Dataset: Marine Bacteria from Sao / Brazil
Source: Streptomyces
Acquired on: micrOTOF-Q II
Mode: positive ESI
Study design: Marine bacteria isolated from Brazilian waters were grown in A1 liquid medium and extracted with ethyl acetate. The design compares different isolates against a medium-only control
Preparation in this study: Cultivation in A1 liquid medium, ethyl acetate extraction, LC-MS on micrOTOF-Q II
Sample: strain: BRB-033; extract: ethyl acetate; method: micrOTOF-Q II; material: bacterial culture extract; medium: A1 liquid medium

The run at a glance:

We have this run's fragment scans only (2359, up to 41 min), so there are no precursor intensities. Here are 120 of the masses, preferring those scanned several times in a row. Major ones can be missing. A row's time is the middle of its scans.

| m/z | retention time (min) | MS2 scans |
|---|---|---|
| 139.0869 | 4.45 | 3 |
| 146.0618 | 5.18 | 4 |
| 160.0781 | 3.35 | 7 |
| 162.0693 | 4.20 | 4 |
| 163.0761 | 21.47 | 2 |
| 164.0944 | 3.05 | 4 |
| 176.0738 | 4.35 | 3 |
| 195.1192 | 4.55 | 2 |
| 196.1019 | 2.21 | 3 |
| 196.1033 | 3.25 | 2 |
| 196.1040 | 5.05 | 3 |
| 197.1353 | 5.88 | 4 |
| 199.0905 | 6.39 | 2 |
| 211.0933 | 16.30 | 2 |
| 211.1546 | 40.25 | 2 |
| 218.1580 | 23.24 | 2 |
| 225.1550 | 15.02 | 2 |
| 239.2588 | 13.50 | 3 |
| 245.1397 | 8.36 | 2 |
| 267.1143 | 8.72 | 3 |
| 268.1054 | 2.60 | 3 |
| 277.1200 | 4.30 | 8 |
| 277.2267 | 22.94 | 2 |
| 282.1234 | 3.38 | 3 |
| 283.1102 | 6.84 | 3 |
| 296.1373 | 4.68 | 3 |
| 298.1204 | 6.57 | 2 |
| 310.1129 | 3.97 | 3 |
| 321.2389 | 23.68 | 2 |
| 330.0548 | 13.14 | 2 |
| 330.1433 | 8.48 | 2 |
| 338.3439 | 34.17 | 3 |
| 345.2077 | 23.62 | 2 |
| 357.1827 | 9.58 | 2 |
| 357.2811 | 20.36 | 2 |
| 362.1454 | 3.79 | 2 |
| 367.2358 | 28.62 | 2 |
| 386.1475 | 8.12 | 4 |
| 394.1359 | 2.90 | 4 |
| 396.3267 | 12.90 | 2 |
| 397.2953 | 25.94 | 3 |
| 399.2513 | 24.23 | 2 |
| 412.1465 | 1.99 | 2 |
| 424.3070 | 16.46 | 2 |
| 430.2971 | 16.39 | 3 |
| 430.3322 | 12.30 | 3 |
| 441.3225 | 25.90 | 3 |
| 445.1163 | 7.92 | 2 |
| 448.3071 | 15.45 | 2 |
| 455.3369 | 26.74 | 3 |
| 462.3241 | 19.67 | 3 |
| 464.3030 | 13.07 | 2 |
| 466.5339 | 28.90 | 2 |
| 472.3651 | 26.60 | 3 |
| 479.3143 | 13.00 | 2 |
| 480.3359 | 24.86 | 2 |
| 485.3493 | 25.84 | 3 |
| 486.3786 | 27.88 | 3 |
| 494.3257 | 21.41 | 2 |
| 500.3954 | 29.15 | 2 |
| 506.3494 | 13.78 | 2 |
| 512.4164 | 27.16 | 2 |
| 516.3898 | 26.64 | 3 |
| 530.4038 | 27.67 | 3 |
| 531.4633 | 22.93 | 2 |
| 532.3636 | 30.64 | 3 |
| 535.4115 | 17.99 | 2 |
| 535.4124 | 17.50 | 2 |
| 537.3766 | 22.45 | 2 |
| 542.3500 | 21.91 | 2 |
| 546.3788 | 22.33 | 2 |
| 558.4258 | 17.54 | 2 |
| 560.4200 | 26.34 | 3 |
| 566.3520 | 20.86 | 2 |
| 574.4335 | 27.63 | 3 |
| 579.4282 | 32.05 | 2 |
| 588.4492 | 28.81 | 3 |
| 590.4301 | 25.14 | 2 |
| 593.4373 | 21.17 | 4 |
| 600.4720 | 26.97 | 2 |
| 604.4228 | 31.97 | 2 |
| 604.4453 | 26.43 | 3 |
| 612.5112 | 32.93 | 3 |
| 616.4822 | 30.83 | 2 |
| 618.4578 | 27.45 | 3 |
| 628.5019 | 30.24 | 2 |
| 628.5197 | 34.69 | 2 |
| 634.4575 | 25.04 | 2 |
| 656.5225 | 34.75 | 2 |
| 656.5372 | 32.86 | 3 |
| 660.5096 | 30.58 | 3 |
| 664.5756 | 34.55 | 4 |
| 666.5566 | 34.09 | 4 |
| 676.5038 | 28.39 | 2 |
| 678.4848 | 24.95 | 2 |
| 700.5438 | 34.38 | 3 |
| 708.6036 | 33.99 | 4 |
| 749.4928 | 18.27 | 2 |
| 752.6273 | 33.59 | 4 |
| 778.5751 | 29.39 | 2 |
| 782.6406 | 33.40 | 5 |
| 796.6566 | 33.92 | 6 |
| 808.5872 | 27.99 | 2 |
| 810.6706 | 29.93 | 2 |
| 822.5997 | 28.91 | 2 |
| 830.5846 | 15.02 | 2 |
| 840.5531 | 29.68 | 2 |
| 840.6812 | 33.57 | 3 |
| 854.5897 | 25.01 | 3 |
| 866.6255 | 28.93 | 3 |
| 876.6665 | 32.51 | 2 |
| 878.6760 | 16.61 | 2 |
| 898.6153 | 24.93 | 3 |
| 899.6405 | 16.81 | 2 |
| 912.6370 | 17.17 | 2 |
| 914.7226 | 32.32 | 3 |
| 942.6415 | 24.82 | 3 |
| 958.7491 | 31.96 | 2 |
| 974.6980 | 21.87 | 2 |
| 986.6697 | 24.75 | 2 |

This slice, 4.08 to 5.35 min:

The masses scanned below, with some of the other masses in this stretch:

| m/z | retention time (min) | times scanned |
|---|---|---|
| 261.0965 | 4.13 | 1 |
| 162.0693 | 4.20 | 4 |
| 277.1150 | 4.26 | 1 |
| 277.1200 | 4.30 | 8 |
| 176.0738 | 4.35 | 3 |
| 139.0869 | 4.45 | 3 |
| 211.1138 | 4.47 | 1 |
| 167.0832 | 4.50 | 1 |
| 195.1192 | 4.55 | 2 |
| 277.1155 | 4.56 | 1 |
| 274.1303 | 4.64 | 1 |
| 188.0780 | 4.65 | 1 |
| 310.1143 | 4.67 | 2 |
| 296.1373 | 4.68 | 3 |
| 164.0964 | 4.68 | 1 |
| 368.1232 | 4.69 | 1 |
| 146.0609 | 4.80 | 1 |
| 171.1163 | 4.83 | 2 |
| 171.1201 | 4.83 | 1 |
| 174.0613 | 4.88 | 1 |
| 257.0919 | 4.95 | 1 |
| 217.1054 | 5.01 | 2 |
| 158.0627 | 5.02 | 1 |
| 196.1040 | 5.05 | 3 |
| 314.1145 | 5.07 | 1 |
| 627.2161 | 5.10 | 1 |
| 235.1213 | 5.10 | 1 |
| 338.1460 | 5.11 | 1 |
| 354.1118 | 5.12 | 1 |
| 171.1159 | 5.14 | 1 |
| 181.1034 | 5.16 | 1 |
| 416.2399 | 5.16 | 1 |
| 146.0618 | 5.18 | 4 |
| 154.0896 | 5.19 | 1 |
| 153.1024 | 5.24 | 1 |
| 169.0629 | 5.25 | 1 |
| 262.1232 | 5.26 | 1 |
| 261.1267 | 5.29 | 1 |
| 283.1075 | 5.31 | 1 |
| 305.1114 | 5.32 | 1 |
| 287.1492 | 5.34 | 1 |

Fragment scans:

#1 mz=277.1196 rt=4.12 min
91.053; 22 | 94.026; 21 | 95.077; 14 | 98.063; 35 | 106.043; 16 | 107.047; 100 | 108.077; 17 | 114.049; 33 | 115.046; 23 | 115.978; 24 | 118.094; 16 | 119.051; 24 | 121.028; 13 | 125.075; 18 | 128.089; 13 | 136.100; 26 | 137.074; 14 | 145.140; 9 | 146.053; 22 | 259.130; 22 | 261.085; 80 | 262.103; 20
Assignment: Best ion formula, uncertain: C14H17N2O4+. This scan alone may not settle the call.

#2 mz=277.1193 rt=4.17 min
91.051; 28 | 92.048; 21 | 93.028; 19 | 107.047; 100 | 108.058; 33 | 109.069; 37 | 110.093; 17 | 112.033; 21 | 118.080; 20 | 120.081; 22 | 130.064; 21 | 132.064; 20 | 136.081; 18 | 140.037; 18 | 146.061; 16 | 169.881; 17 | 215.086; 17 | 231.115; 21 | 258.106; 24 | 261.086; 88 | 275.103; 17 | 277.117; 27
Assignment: Best ion formula, uncertain: C14H17N2O4+. Confidence 0.60.
Peak assignments: m/z 91.051 C2H7N2O2+ (loss of C12H10O2); m/z 92.048 C6H6N+ (loss of C8H11NO4); m/z 107.047 C7H7O+ (loss of C7H10N2O3); m/z 120.081 C8H10N+ (loss of C6H7NO4); m/z 130.064 C9H8N+ (loss of C5H9NO4); m/z 132.064 C5H10NO3+ (loss of C9H7NO); m/z 146.061 C9H8NO+ (loss of C5H9NO3); m/z 261.086 C13H13N2O4+ (loss of CH4); m/z 277.117 precursor

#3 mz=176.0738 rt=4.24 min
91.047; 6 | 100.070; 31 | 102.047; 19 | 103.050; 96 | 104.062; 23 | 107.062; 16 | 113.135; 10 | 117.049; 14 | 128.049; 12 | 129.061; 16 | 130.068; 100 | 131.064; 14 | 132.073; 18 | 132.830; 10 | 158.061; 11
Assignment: Precursor loses H2O to 158.061, CH2O2 to 130.068.

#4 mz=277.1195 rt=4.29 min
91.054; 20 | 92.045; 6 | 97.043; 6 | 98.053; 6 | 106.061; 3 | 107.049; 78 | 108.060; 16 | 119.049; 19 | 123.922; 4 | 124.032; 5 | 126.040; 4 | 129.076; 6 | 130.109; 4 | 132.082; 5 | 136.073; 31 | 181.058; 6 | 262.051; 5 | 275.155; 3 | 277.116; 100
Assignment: Ion C14H17N2O4+, likely [M+H]+ of C14H16N2O4; structure open. Confidence 0.75.
Ranked candidates for C14H16N2O4 [M+H]+: cyclo(3-Hydroxy-Pro-Tyr), O=C1NC(Cc2ccc(O)cc2)C(=O)N2CC(O)CC12 (0.35); not listed (0.65)
Peak assignments: m/z 91.054 C7H7+ (loss of C7H10N2O4); m/z 107.049 C7H7O+ (loss of C7H10N2O3); m/z 119.049 C8H7O+ (loss of C6H10N2O3); m/z 277.116 precursor

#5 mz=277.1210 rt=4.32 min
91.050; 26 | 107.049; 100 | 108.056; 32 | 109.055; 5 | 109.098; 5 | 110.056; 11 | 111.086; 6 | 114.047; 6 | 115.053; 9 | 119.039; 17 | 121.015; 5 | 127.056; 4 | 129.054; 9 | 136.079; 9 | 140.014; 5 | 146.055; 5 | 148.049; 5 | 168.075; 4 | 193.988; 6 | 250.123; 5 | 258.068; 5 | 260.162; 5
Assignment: Ion C14H17N2O4+, likely [M+H]+ of C14H16N2O4; structure open. This scan alone may not settle the call. Confidence 0.74.
Ranked candidates for C14H16N2O4 [M+H]+: cyclo(3-Hydroxy-Pro-Tyr), O=C1NC(Cc2ccc(O)cc2)C(=O)N2CC(O)CC12 (0.27); not listed (0.73)
Peak assignments: m/z 91.050 C2H7N2O2+ (loss of C12H10O2); m/z 107.049 C7H7O+ (loss of C7H10N2O3); m/z 115.053 C9H7+ (loss of C5H10N2O4); m/z 129.054 C6H9O3+ (loss of C8H8N2O)

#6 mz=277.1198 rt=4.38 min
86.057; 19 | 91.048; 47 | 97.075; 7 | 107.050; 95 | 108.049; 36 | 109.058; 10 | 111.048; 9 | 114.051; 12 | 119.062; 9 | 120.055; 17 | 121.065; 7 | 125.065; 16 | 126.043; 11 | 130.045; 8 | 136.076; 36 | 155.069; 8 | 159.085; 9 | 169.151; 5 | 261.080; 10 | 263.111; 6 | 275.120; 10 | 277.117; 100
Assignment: Ion C14H17N2O4+, likely [M+H]+ of C14H16N2O4; structure open. Confidence 0.80.
Ranked candidates for C14H16N2O4 [M+H]+: cyclo(3-Hydroxy-Pro-Tyr), O=C1NC(Cc2ccc(O)cc2)C(=O)N2CC(O)CC12 (0.37); not listed (0.63)
Peak assignments: m/z 97.075 C5H9N2+ (loss of C9H8O4); m/z 107.050 C7H7O+ (loss of C7H10N2O3); m/z 121.065 C8H9O+ (loss of C6H8N2O3); m/z 136.076 C8H10NO+ (loss of C6H7NO3); m/z 155.069 C8H11O3+ (loss of C6H6N2O); m/z 277.117 precursor

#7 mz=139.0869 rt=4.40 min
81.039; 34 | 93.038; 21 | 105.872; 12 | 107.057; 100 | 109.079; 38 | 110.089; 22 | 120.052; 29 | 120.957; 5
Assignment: The ion is C7H11N2O+. This scan alone may not settle the call. Much of the strong signal is not assigned to this ion.

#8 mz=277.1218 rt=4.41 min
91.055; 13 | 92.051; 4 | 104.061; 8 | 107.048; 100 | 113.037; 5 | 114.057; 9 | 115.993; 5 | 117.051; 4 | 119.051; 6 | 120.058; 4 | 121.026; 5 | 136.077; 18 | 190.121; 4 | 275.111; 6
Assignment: Ion C14H17N2O4+, likely [M+H]+ of C14H16N2O4; structure open. This scan alone may not settle the call. Confidence 0.74.
Ranked candidates for C14H16N2O4 [M+H]+: cyclo(3-Hydroxy-Pro-Tyr), O=C1NC(Cc2ccc(O)cc2)C(=O)N2CC(O)CC12 (0.27); not listed (0.73)
Peak assignments: m/z 91.055 C7H7+ (loss of C7H10N2O4); m/z 92.051 C6H6N+ (loss of C8H11NO4); m/z 107.048 C7H7O+ (loss of C7H10N2O3); m/z 113.037 C9H5+ (loss of C5H12N2O4); m/z 136.077 C8H10NO+ (loss of C6H7NO3); m/z 190.121 C12H16NO+ (loss of C2HNO3)

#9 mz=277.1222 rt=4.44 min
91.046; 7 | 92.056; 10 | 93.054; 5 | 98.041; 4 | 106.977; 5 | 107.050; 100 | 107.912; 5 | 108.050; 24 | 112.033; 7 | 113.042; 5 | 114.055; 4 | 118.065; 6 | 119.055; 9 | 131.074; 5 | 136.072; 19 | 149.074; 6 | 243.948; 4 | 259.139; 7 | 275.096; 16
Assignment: Ion C14H17N2O4+, likely [M+H]+ of C14H16N2O4; structure open. This scan alone may not settle the call. Confidence 0.74.
Ranked candidates for C14H16N2O4 [M+H]+: cyclo(3-Hydroxy-Pro-Tyr), O=C1NC(Cc2ccc(O)cc2)C(=O)N2CC(O)CC12 (0.27); not listed (0.73)
Peak assignments: m/z 93.054 C3H9O3+ (loss of C11H8N2O); m/z 107.050 C7H7O+ (loss of C7H10N2O3); m/z 114.055 C5H8NO2+ (loss of C9H9NO2); m/z 118.065 C8H8N+ (loss of C6H9NO4)

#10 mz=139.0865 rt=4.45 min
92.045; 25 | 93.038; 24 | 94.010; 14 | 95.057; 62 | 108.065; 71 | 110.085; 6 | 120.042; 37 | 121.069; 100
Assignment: Best ion formula, uncertain: C7H11N2O+. This scan alone may not settle the call. Much of the strong signal is not assigned to this ion.

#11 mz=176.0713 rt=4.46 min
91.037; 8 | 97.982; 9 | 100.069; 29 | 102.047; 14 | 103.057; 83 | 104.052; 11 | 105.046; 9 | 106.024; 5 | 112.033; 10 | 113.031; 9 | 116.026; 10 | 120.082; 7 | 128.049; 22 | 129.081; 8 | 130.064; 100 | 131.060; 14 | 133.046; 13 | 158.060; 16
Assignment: Ion C10H10NO2+, likely [M+H]+ of C10H9NO2; structure open. Confidence 0.96.
Ranked candidates for C10H9NO2 [M+H]+: 7-hydroxy-4-methyl-1H-quinolin-2-one, Cc1cc(=O)[nH]c2cc(O)ccc12 (0.17); 8-hydroxy-6-methyl-1H-quinolin-2-one, Cc1cc(O)c2[nH]c(=O)ccc2c1 (0.06); not listed (0.77)
Peak assignments: m/z 120.082 C8H10N+ (loss of C2O2); m/z 128.049 C9H6N+ (loss of CH4O2); m/z 130.064 C9H8N+ (loss of CH2O2); m/z 158.060 C10H8NO+ (loss of H2O)

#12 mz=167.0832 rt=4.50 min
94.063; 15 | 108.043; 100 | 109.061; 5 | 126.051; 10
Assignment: Ranked ion formulas (unconfirmed): C8H11N2O2+, score 0.45.

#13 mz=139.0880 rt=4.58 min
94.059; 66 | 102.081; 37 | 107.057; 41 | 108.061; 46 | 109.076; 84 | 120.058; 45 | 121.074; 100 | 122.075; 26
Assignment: The ion is C7H11N2O+. This scan alone may not settle the call. Much of the strong signal is not assigned to this ion.

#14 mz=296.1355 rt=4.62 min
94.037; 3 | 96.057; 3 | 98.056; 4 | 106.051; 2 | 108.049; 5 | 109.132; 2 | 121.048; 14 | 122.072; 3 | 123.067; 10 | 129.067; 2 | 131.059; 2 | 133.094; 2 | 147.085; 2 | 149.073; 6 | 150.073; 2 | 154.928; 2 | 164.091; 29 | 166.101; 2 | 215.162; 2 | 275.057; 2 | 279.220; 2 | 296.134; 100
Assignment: Likely N6,N6-Dimethyladenosine, CN(C)c1ncnc2c1ncn2C1OC(CO)C(O)C1O or a close isomer (C12H17N5O4, [M+H]+). Confidence 0.74. Class: Purine nucleosides.
Ranked candidates for C12H17N5O4 [M+H]+: N6,N6-Dimethyladenosine, CN(C)c1ncnc2c1ncn2C1OC(CO)C(O)C1O (0.34); 2-[6-(dimethylamino)purin-9-yl]oxane-3,4,5-triol, CN(C)c1ncnc2c1ncn2C1OCC(O)C(O)C1O (0.05); CN(C)c1ncnc2ncn(C3OC(CO)C(O)C3O)c12 (0.04); CN(C)c1nncc2c1ncn2C1OC(CO)C(O)C1O (0.04); not listed (0.53)
Peak assignments: m/z 106.051 C3H8NO3+ (loss of C9H10N4O); m/z 121.048 C4H9O4+ (loss of C8H9N5); m/z 123.067 C5H7N4+ (loss of C7H11NO4); m/z 129.067 C5H9N2O2+ (loss of C7H9N3O2); m/z 131.059 C8H7N2+ (loss of C4H11N3O4); m/z 147.085 C4H11N4O2+ (loss of C8H7NO2); m/z 296.134 precursor

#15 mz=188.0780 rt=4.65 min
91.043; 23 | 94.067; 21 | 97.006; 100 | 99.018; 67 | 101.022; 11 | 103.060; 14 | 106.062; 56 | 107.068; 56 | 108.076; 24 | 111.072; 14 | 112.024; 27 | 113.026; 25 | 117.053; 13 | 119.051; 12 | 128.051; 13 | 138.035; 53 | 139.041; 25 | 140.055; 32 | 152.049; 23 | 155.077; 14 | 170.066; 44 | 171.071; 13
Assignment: Precursor loses H2O to 170.066. By mass alone: 117.053 C5H9O3+.

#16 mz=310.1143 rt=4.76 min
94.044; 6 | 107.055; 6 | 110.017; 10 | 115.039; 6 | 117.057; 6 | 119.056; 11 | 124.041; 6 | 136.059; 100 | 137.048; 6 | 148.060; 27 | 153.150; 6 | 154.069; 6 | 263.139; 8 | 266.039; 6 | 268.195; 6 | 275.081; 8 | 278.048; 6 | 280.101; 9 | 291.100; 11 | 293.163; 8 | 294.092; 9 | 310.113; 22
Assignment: Best ion formula, uncertain: C12H16N5O5+. Confidence 0.58.
Ranked candidates for C12H15N5O5 [M+H]+: CC(=O)OCC1OC(n2cnc3c(N)ncnc32)C(O)C1O (0.18); CC(=O)OC1C(O)C(CO)OC1n1cnc2c(N)ncnc21 (0.05); CCOC(=O)C1OC(n2cnc3c(N)ncnc32)C(O)C1O (0.04); not listed (0.73)
Peak assignments: m/z 115.039 C5H7O3+ (loss of C7H9N5O2); m/z 136.059 C4H10NO4+ (loss of C8H6N4O); m/z 154.069 C4H12NO5+ (loss of C8H4N4); m/z 280.101 C11H14N5O4+ (loss of CH2O); m/z 310.113 precursor

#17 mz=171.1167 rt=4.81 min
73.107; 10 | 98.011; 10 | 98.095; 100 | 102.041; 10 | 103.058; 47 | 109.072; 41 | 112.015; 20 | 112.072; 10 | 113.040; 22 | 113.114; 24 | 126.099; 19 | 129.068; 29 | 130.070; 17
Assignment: Precursor loses C3H6 to 129.068.

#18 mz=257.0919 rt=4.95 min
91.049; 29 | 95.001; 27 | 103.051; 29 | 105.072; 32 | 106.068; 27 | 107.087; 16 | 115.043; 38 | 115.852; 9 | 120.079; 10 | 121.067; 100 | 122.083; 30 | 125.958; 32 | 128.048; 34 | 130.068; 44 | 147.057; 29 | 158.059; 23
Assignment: Precursor loses C5H7NO3 to 128.048. By mass alone: 107.087 C8H11+.

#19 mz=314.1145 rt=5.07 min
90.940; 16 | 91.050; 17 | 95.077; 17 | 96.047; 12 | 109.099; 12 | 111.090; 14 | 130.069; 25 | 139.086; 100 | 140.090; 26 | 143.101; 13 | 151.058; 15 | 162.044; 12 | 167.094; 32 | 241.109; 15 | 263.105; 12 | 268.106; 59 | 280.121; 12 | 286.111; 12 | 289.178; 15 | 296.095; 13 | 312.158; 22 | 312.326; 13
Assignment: Precursor loses CH2O2 to 268.106. Ranked ion formulas (unconfirmed): C16H16N3O4+, score 0.54. If right, neutral C16H15N3O4, [M+H]+. Assuming C16H16N3O4+: peaks explained: 268.106 C15H14N3O2+, 139.086 C7H11N2O+, 111.090 C6H11N2+, 91.050 C2H7N2O2+.

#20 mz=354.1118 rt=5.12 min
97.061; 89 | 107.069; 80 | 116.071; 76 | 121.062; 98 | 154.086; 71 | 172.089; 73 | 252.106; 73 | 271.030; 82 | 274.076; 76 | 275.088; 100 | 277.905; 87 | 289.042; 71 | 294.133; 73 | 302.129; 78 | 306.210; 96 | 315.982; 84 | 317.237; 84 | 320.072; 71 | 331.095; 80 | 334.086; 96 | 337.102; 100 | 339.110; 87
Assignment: By mass alone: 116.071 C5H10NO2+, 107.069 C4H11O3+.

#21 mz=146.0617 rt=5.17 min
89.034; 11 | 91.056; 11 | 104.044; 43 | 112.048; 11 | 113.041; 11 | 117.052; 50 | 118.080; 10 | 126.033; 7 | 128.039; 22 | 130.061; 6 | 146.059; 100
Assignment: Best ion formula, uncertain: C9H8NO+. This scan alone may not settle the call. Much of the strong signal is not assigned to this ion.

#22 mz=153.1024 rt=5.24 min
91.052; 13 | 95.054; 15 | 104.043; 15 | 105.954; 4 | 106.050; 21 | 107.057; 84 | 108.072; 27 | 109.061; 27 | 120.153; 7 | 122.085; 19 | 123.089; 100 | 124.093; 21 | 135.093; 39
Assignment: Best ion formula, uncertain: C8H13N2O+. Much of the strong signal is not assigned to this ion.

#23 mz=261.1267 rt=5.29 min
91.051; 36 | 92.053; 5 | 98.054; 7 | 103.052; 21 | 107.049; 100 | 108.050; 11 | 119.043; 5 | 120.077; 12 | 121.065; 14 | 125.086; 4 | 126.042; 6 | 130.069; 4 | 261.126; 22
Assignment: Tentatively cyclo(tyrosyl-prolyl), O=C1NC(Cc2ccc(O)cc2)C(=O)N2CCCC12 or a related isomer (C14H16N2O3, [M+H]+). Confidence 0.70.
Peak assignments: m/z 91.051 C2H7N2O2+ (loss of C12H10O); m/z 107.049 C7H7O+ (loss of C7H10N2O2); m/z 119.043 C3H7N2O3+ (loss of C11H10); m/z 121.065 C8H9O+ (loss of C6H8N2O2)

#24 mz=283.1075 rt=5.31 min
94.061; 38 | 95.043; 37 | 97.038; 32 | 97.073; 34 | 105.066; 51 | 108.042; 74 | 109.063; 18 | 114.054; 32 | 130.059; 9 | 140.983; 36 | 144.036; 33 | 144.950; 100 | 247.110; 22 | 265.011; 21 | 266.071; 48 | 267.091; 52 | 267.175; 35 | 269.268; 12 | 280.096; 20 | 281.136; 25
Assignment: Appears at about the same time as scan 23, and the two masses fit one molecule, C14H16N2O3, as [M+H]+ there and [M+Na]+ here. So this ion is probably C14H16N2NaO3+.

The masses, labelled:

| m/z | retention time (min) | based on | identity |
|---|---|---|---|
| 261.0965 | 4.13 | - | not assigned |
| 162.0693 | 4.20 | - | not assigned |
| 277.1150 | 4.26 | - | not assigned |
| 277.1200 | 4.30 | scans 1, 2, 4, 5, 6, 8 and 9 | probably C14H16N2O4 [M+H]+ |
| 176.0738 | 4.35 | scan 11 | probably C10H9NO2 [M+H]+ |
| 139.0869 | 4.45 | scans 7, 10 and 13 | probably C7H11N2O+ (the spectrum may be mixed) |
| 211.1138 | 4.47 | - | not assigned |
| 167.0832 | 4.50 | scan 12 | not assigned |
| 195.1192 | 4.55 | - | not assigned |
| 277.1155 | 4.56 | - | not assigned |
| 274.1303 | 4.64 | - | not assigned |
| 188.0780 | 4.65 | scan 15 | not assigned |
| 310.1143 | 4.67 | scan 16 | tentatively C12H16N5O5+ |
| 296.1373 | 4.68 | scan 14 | likely N6,N6-Dimethyladenosine or an isomer, C12H17N5O4 [M+H]+ |
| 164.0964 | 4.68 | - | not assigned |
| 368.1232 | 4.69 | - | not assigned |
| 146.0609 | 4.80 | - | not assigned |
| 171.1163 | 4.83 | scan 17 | not assigned |
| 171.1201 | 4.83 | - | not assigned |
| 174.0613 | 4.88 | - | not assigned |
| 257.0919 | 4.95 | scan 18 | not assigned |
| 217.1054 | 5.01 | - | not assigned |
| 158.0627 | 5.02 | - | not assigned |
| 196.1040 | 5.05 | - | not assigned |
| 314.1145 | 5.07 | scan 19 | not assigned |
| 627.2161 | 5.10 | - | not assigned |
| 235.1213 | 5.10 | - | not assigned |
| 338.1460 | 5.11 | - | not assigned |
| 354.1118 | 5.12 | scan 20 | not assigned |
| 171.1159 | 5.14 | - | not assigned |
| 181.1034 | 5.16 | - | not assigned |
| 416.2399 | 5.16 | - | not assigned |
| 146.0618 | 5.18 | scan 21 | tentatively C9H8NO+ (the spectrum may be mixed) |
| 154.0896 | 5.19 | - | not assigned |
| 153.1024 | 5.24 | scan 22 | tentatively C8H13N2O+ (the spectrum may be mixed) |
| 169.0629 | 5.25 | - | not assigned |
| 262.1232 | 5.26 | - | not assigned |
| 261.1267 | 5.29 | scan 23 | tentatively cyclo(tyrosyl-prolyl) or an isomer, C14H16N2O3 [M+H]+ |
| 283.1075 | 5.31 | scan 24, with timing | probably [M+Na]+ of the molecule that gives 261.1267 (tentatively cyclo(tyrosyl-prolyl) or an isomer) |
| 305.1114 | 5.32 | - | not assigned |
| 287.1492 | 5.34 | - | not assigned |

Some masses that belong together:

- At 5.29 min, 2 masses probably come from one molecule, tentatively cyclo(tyrosyl-prolyl) or an isomer (C14H16N2O3): 261.1267 [M+H]+ and 283.1075 [M+Na]+.